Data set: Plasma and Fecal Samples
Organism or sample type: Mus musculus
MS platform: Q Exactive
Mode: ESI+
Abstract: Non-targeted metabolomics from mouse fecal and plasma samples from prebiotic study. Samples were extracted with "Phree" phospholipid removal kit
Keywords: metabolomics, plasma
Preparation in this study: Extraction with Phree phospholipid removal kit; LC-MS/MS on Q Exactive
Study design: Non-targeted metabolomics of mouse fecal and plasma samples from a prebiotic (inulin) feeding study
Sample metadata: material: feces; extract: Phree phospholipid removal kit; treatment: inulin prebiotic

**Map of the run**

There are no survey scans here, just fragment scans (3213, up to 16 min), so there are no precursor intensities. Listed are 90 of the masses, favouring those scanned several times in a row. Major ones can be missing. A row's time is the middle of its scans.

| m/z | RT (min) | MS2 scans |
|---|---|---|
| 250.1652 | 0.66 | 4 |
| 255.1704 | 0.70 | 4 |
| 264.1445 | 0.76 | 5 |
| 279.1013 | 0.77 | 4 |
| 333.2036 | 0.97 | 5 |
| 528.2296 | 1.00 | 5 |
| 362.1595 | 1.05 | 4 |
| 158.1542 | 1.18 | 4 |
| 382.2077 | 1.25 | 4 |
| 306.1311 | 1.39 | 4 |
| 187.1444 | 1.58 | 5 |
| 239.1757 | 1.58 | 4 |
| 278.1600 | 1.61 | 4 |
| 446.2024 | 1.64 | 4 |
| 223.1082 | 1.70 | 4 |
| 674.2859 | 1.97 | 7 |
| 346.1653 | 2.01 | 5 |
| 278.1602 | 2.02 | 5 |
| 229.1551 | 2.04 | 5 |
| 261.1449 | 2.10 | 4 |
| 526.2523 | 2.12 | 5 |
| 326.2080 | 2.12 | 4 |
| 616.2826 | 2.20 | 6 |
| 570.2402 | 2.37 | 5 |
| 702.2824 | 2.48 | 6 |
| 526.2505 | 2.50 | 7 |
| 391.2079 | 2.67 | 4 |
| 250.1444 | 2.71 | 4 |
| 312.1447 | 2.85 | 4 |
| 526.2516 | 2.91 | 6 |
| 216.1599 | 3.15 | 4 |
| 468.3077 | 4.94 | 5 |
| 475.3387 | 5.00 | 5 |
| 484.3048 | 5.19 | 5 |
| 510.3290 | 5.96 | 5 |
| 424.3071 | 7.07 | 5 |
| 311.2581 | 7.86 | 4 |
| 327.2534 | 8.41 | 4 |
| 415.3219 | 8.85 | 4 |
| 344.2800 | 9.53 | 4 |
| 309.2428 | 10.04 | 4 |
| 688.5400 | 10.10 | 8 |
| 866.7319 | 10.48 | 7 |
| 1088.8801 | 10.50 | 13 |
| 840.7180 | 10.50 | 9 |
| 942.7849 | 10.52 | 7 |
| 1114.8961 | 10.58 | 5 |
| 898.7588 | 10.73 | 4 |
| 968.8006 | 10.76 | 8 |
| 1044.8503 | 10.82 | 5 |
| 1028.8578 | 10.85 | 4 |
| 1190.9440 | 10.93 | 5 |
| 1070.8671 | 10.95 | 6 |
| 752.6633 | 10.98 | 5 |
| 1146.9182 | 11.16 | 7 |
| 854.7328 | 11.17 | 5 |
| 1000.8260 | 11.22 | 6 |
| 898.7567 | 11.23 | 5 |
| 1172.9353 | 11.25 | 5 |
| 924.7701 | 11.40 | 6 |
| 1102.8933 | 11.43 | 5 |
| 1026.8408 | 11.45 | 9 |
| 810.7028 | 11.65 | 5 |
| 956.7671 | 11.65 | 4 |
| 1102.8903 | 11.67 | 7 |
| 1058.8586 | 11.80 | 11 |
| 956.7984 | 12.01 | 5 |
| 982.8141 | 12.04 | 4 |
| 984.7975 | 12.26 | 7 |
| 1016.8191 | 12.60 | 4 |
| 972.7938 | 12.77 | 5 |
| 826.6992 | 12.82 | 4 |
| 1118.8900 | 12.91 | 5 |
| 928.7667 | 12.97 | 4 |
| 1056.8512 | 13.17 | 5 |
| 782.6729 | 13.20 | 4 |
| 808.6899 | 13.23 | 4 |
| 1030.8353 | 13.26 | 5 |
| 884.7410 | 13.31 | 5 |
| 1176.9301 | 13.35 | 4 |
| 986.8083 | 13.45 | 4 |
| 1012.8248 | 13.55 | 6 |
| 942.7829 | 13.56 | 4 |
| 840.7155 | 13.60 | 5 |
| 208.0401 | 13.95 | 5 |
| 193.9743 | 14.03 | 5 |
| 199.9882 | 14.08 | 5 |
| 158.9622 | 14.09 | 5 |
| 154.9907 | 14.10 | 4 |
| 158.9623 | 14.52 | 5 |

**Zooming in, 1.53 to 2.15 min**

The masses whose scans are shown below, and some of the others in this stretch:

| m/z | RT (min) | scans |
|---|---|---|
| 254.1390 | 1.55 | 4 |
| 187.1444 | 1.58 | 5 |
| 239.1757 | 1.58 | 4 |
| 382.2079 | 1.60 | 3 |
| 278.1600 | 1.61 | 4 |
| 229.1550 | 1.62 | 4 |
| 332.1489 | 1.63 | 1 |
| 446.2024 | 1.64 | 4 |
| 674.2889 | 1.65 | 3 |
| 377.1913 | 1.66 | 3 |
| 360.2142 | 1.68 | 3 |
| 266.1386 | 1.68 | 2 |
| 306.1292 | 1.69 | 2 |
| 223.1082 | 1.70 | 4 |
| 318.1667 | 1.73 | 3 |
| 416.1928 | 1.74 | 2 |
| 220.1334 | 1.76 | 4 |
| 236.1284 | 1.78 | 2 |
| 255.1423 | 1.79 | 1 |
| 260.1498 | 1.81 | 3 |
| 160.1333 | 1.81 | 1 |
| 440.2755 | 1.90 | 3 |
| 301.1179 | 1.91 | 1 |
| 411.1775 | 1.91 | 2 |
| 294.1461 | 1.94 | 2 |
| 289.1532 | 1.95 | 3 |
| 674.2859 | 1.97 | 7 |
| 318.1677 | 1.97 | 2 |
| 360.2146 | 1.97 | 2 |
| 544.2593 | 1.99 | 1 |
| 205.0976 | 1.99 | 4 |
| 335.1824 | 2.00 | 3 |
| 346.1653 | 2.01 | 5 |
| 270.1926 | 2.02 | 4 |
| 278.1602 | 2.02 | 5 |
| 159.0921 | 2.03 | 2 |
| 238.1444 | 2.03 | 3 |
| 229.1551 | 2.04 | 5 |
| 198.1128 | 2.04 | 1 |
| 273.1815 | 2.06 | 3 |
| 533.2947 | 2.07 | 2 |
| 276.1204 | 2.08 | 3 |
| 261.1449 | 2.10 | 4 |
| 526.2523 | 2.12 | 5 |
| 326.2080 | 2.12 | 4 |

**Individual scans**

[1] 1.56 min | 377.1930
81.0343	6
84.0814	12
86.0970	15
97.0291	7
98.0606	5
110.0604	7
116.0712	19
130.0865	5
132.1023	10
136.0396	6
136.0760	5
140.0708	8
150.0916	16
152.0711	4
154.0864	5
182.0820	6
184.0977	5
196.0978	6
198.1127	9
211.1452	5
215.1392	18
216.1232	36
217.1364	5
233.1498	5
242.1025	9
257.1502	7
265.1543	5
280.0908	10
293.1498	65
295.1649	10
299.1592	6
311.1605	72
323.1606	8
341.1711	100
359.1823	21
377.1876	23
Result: Best ion formula, uncertain: C16H29N2O8+.
Peaks: 81.0343: C5H5O+; 84.0814: C5H10N+; 86.0970: C5H12N+; 97.0291: C5H5O2+; 98.0606: C5H8NO+; 110.0604: C6H8NO+; 116.0712: C5H10NO2+; 130.0865: C6H12NO2+; 132.1023: C6H14NO2+; 136.0396: C7H6NO2+; 136.0760: C8H10NO+; 140.0708: C7H10NO2+; 150.0916: C9H12NO+; 152.0711: C8H10NO2+; 154.0864: C8H12NO2+; 182.0820: C9H12NO3+; 184.0977: C9H14NO3+; 196.0978: C10H14NO3+; 198.1127: C10H16NO3+; 211.1452: C11H19N2O2+; 215.1392: C10H19N2O3+; 216.1232: C10H18NO4+; 233.1498: C10H21N2O4+; 242.1025: C11H16NO5+; 257.1502: C12H21N2O4+; 265.1543: C14H21N2O3+; 293.1498: C15H21N2O4+; 295.1649: C15H23N2O4+; 311.1605: C15H23N2O5+; 323.1606: C16H23N2O5+; 341.1711: C16H25N2O6+; 359.1823: C16H27N2O7+

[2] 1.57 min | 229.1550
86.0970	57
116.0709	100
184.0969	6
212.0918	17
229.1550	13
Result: [M+H]+ of C11H20N2O3; a weak lead is H-Ile-Pro-OH, CCC(C)C(N)C(=O)N1CCCC1C(=O)O or something close to it. Likely class: Carboxylic acids and derivatives.
Possible structures for C11H20N2O3 [M+H]+ (probability): 37% H-Ile-Pro-OH, CCC(C)C(N)C(=O)N1CCCC1C(=O)O; 13% Leucylproline, CC(C)CC(N)C(=O)N1CCCC1C(=O)O; 50% none of these
Peaks: 86.0970: C5H12N+; 116.0709: C5H10NO2+; 184.0969: C9H14NO3+; 229.1550: precursor

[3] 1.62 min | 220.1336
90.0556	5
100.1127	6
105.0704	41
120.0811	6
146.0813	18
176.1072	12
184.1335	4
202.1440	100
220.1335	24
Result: Best ion formula, uncertain: C13H18NO2+. This scan alone may not settle the call. Some main peaks are unassigned, so the spectrum may be mixed.

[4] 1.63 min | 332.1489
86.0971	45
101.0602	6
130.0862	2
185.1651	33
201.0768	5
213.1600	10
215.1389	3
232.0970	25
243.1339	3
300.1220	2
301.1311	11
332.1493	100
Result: Best ion formula, uncertain: C18H22NO5+.
Peaks: 86.0971: C5H12N+; 101.0602: C5H9O2+; 130.0862: C6H12NO2+; 201.0768: C9H13O5+; 232.0970: C13H14NO3+; 301.1311: C17H19NO4+•; 332.1493: precursor

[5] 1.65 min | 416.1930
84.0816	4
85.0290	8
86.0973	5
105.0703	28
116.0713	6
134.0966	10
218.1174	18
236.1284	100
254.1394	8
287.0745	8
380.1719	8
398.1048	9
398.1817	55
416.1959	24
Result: Best ion formula, uncertain: C19H30NO9+.
Peaks: 84.0816: C5H10N+; 85.0290: C4H5O2+; 86.0973: C5H12N+; 105.0703: C8H9+; 116.0713: C5H10NO2+; 134.0966: C9H12N+; 218.1174: C13H16NO2+; 236.1284: C13H18NO3+; 254.1394: C13H20NO4+; 380.1719: C19H26NO7+; 398.1817: C19H28NO8+; 416.1959: precursor

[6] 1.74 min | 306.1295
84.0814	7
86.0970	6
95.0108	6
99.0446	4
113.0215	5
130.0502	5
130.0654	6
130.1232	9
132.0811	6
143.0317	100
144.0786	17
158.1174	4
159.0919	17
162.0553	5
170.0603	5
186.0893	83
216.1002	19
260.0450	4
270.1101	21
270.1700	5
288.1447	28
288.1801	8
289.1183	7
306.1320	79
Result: [M+Na]+ of C14H21NO5; a weak lead is 3,4,5,6-tetrahydroxy-2-(2-phenylethylamino)hexanal, O=CC(NCCc1ccccc1)C(O)C(O)C(O)CO or something close to it.
Possible structures for C14H21NO5 [M+Na]+ (probability): 27% 3,4,5,6-tetrahydroxy-2-(2-phenylethylamino)hexanal, O=CC(NCCc1ccccc1)C(O)C(O)C(O)CO; 73% none of these
Peaks: 84.0814: C5H10N+; 86.0970: C5H12N+; 95.0108: C3H4NaO2+; 99.0446: C5H7O2+; 113.0215: C3H6NaO3+; 130.0502: C5H8NO3+; 130.0654: C9H8N+; 130.1232: C7H16NO+; 132.0811: C9H10N+; 143.0317: C4H8NaO4+; 144.0786: C8H11NNa+; 158.1174: C8H16NO2+; 162.0553: C9H8NO2+; 170.0603: C11H8NO+; 186.0893: C10H13NNaO+; 216.1002: C11H15NNaO2+; 306.1320: precursor

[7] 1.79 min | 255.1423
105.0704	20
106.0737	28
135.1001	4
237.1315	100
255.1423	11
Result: Best ion formula, uncertain: C13H20NO4+. The selected precursor is its M+1 isotope peak.

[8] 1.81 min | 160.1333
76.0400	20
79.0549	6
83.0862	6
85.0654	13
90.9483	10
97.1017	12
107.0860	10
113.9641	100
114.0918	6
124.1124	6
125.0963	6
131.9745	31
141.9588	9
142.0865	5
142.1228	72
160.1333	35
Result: The ion is C8H18NO2+.

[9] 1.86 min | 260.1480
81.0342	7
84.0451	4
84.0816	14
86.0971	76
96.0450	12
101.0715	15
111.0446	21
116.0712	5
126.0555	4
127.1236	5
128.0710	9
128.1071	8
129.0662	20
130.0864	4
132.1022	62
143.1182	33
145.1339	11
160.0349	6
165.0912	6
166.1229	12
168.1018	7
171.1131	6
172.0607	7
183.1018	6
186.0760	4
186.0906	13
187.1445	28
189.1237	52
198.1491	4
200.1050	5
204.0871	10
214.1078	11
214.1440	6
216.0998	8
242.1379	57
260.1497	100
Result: Best ion formula, uncertain: C12H22NO5+.
Peaks: 81.0342: C5H5O+; 84.0451: C4H6NO+; 84.0816: C5H10N+; 86.0971: C5H12N+; 96.0450: C5H6NO+; 111.0446: C6H7O2+; 116.0712: C5H10NO2+; 126.0555: C6H8NO2+; 128.0710: C6H10NO2+; 128.1071: C7H14NO+; 130.0864: C6H12NO2+; 132.1022: C6H14NO2+; 165.0912: C10H13O2+; 166.1229: C10H16NO+; 168.1018: C9H14NO2+; 172.0607: C7H10NO4+; 183.1018: C10H15O3+; 186.0760: C8H12NO4+; 198.1491: C11H20NO2+; 204.0871: C8H14NO5+; 214.1078: C10H16NO4+; 214.1440: C11H20NO3+; 260.1497: precursor

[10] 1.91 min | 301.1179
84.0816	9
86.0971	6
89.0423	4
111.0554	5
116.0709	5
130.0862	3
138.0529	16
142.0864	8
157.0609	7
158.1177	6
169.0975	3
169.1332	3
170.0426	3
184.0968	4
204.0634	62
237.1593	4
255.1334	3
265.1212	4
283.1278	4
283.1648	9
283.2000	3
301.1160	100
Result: C14H18N2NaO4+; most likely C14H18N2O4 as [M+Na]+. No structure assigned.
Possible structures for C14H18N2O4 [M+Na]+ (probability): 33% prolyltyrosine, O=C(O)C(Cc1ccc(O)cc1)NC(=O)C1CCCN1; 3% tyrosyl-proline, NC(Cc1ccc(O)cc1)C(=O)N1CCCC1C(=O)O; 64% none of these
Peaks: 84.0816: C5H10N+; 86.0971: C5H12N+; 111.0554: C5H7N2O+; 116.0709: C5H10NO2+; 130.0862: C6H12NO2+; 138.0529: C5H9NNaO2+; 142.0864: C7H12NO2+; 157.0609: C6H9N2O3+; 158.1177: C8H16NO2+; 169.0975: C8H13N2O2+; 170.0426: C5H9NNaO4+; 184.0968: C9H14NO3+; 204.0634: C9H11NNaO3+; 301.1160: precursor

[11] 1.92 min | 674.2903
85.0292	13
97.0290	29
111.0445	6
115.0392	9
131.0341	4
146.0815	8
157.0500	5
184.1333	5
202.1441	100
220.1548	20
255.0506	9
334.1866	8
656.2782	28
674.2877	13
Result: Tentative formulas, best first: C27H48NO18+, score 0.75; C37H44N3O7S+, score 0.18. Top candidate: [M+H]+ of C27H47NO18. Under C27H48NO18+: fragments: 656.2782 C27H46NO17+, 334.1866 C15H28NO7+, 255.0506 C11H11O7+, 220.1548 C10H22NO4+, 202.1441 C10H20NO3+, 184.1333 C10H18NO2+, 157.0500 C7H9O4+, 146.0815 C6H12NO3+, 131.0341 C5H7O4+, 115.0392 C5H7O3+, 111.0445 C6H7O2+, 97.0290 C5H5O2+, 85.0292 C4H5O2+.

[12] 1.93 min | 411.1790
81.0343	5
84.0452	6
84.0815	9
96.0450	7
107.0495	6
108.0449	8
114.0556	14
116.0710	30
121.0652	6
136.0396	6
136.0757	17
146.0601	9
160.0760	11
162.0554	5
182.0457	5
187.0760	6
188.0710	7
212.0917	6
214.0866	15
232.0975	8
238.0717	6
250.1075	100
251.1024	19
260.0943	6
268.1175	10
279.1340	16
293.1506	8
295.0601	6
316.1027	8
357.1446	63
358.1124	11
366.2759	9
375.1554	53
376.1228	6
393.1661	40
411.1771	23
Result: Best ion formula, uncertain: C19H27N2O8+.
Possible structures for C19H26N2O8 [M+H]+ (probability): 15% O=C(O)C1CCCN1C(=O)C(Cc1ccc(O)cc1)NCC1(O)OCC(O)C1O (in silico); 85% none of these
Peaks: 81.0343: C5H5O+; 84.0452: C4H6NO+; 84.0815: C5H10N+; 96.0450: C5H6NO+; 107.0495: C7H7O+; 108.0449: C6H6NO+; 114.0556: C5H8NO2+; 116.0710: C5H10NO2+; 121.0652: C8H9O+; 136.0396: C7H6NO2+; 136.0757: C8H10NO+; 146.0601: C9H8NO+; 160.0760: C10H10NO+; 162.0554: C9H8NO2+; 182.0457: C8H8NO4+; 187.0760: C12H11O2+; 188.0710: C11H10NO2+; 212.0917: C10H14NO4+; 214.0866: C13H12NO2+; 232.0975: C13H14NO3+; 238.0717: C11H12NO5+; 250.1075: C13H16NO4+; 251.1024: C12H15N2O4+; 268.1175: C13H18NO5+; 279.1340: C14H19N2O4+; 293.1506: C15H21N2O4+; 316.1027: C13H18NO8+; 357.1446: C19H21N2O5+; 375.1554: C19H23N2O6+; 393.1661: C19H25N2O7+; 411.1771: precursor

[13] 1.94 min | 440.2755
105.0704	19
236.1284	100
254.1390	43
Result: Best ion formula, uncertain: C22H38N3O6+. This ion alone may not settle the call.
Peaks: 105.0704: C8H9+; 236.1284: C13H18NO3+; 254.1390: C13H20NO4+

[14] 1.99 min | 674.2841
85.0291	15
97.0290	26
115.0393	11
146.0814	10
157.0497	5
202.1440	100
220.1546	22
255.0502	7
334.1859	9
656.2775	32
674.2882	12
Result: Tentative formulas, best first: C27H48NO18+, score 0.18. Small ions: 146.0814 C6H12NO3+, 115.0393 C5H7O3+, 97.0290 C5H5O2+, 85.0291 C4H5O2+.

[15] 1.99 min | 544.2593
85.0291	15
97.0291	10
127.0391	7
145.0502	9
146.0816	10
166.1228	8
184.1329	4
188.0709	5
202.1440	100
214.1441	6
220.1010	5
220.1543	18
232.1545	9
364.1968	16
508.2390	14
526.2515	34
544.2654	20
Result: C22H42NO14+; most likely C22H41NO14 as [M+H]+. No structure assigned.
Peaks: 85.0291: C4H5O2+; 97.0291: C5H5O2+; 127.0391: C6H7O3+; 145.0502: C6H9O4+; 146.0816: C6H12NO3+; 166.1228: C10H16NO+; 184.1329: C10H18NO2+; 188.0709: C11H10NO2+; 202.1440: C10H20NO3+; 214.1441: C11H20NO3+; 220.1543: C10H22NO4+; 232.1545: C11H22NO4+; 364.1968: C16H30NO8+; 508.2390: C22H38NO12+; 526.2515: C22H40NO13+; 544.2654: precursor

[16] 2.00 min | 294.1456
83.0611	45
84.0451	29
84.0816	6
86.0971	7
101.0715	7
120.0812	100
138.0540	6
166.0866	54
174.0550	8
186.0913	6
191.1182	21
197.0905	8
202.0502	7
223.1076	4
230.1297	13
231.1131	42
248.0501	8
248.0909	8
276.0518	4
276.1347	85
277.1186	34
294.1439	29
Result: [M+H]+ of C14H19N3O4; a weak lead is Gln-Phe, NC(=O)CCC(N)C(=O)NC(Cc1ccccc1)C(=O)O or something close to it. Likely class: Carboxylic acids and derivatives.
Peaks: 83.0611: C4H7N2+; 84.0451: C4H6NO+; 84.0816: C5H10N+; 86.0971: C5H12N+; 101.0715: C4H9N2O+; 120.0812: C8H10N+; 166.0866: C9H12NO2+; 174.0550: C10H8NO2+; 186.0913: C12H12NO+; 191.1182: C11H15N2O+; 202.0502: C11H8NO3+; 223.1076: C11H15N2O3+; 230.1297: C13H16N3O+; 231.1131: C13H15N2O2+; 276.1347: C14H18N3O3+; 277.1186: C14H17N2O4+; 294.1439: precursor

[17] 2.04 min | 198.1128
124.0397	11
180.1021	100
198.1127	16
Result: C10H16NO3+; most likely C10H15NO3 as [M+H]+. No structure assigned.
Possible structures for C10H15NO3 [M+H]+ (probability): 7% Desglymidodrine, COc1ccc(OC)c(C(O)CN)c1; 4% 2-(butan-2-yl)-5-(hydroxymethyl)pyridine-3,4-diol, CCC(C)c1ncc(CO)c(O)c1O; 4% Dioxifedrine, CNC(C)C(O)c1ccc(O)c(O)c1; 85% none of these
Peaks: 124.0397: C6H6NO2+; 180.1021: C10H14NO2+; 198.1127: precursor

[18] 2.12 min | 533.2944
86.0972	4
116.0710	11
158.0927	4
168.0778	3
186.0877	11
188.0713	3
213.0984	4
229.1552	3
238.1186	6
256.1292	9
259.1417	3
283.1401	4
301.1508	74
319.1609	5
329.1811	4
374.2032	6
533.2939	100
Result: Small ions: 158.0927 C6H12N3O2+, 116.0710 C5H10NO2+.

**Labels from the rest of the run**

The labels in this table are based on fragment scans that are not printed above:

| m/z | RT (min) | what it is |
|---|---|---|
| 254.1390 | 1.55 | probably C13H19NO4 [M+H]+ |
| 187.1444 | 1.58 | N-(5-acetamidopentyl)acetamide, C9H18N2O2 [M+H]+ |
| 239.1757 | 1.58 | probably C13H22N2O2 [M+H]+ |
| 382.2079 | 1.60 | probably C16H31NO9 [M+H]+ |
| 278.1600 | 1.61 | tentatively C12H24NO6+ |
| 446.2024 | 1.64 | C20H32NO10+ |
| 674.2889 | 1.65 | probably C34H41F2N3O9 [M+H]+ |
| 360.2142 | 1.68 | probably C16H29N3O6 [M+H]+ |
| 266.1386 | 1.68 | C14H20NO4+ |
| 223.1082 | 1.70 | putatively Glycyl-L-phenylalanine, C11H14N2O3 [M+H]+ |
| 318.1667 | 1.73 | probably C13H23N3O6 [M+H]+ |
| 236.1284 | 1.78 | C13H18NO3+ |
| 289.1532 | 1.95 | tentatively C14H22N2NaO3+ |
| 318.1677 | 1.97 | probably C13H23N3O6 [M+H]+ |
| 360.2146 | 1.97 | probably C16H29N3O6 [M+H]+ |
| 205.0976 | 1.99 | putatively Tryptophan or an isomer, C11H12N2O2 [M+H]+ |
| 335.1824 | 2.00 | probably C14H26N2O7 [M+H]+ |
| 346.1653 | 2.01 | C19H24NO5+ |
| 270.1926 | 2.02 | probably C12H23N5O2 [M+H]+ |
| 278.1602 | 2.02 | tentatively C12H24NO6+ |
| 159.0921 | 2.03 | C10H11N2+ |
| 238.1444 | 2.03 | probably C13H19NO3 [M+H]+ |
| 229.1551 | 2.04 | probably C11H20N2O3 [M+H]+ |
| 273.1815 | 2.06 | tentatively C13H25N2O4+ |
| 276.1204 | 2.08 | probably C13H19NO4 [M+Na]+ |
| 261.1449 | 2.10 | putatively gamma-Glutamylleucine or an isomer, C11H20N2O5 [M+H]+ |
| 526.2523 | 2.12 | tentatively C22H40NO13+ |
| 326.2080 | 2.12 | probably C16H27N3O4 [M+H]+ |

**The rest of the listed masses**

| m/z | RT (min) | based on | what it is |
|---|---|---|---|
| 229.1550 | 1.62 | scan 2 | tentatively H-Ile-Pro-OH or an isomer, C11H20N2O3 [M+H]+ |
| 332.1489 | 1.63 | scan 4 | tentatively C18H22NO5+ |
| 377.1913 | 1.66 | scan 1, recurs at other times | tentatively C16H29N2O8+ (perhaps background, or a peak's tail) |
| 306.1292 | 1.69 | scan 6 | tentatively 3,4,5,6-tetrahydroxy-2-(2-phenylethylamino)hexanal or an isomer, C14H21NO5 [M+Na]+ |
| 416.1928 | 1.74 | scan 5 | tentatively C19H30NO9+ |
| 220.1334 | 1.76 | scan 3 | tentatively C13H18NO2+ (the spectrum may be mixed) |
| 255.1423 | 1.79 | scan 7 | perhaps an isotope peak of C13H20NO4+ |
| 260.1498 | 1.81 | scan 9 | tentatively C12H22NO5+ |
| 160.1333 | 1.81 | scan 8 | probably C8H18NO2+ |
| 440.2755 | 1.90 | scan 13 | tentatively C22H38N3O6+ |
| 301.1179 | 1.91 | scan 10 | probably C14H18N2O4 [M+Na]+ |
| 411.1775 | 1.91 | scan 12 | tentatively C19H27N2O8+ |
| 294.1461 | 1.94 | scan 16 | tentatively Gln-Phe or an isomer, C14H19N3O4 [M+H]+ |
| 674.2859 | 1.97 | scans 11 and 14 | unassigned |
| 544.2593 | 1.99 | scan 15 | probably C22H41NO14 [M+H]+ |
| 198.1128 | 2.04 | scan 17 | probably C10H15NO3 [M+H]+ |
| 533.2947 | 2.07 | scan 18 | unassigned |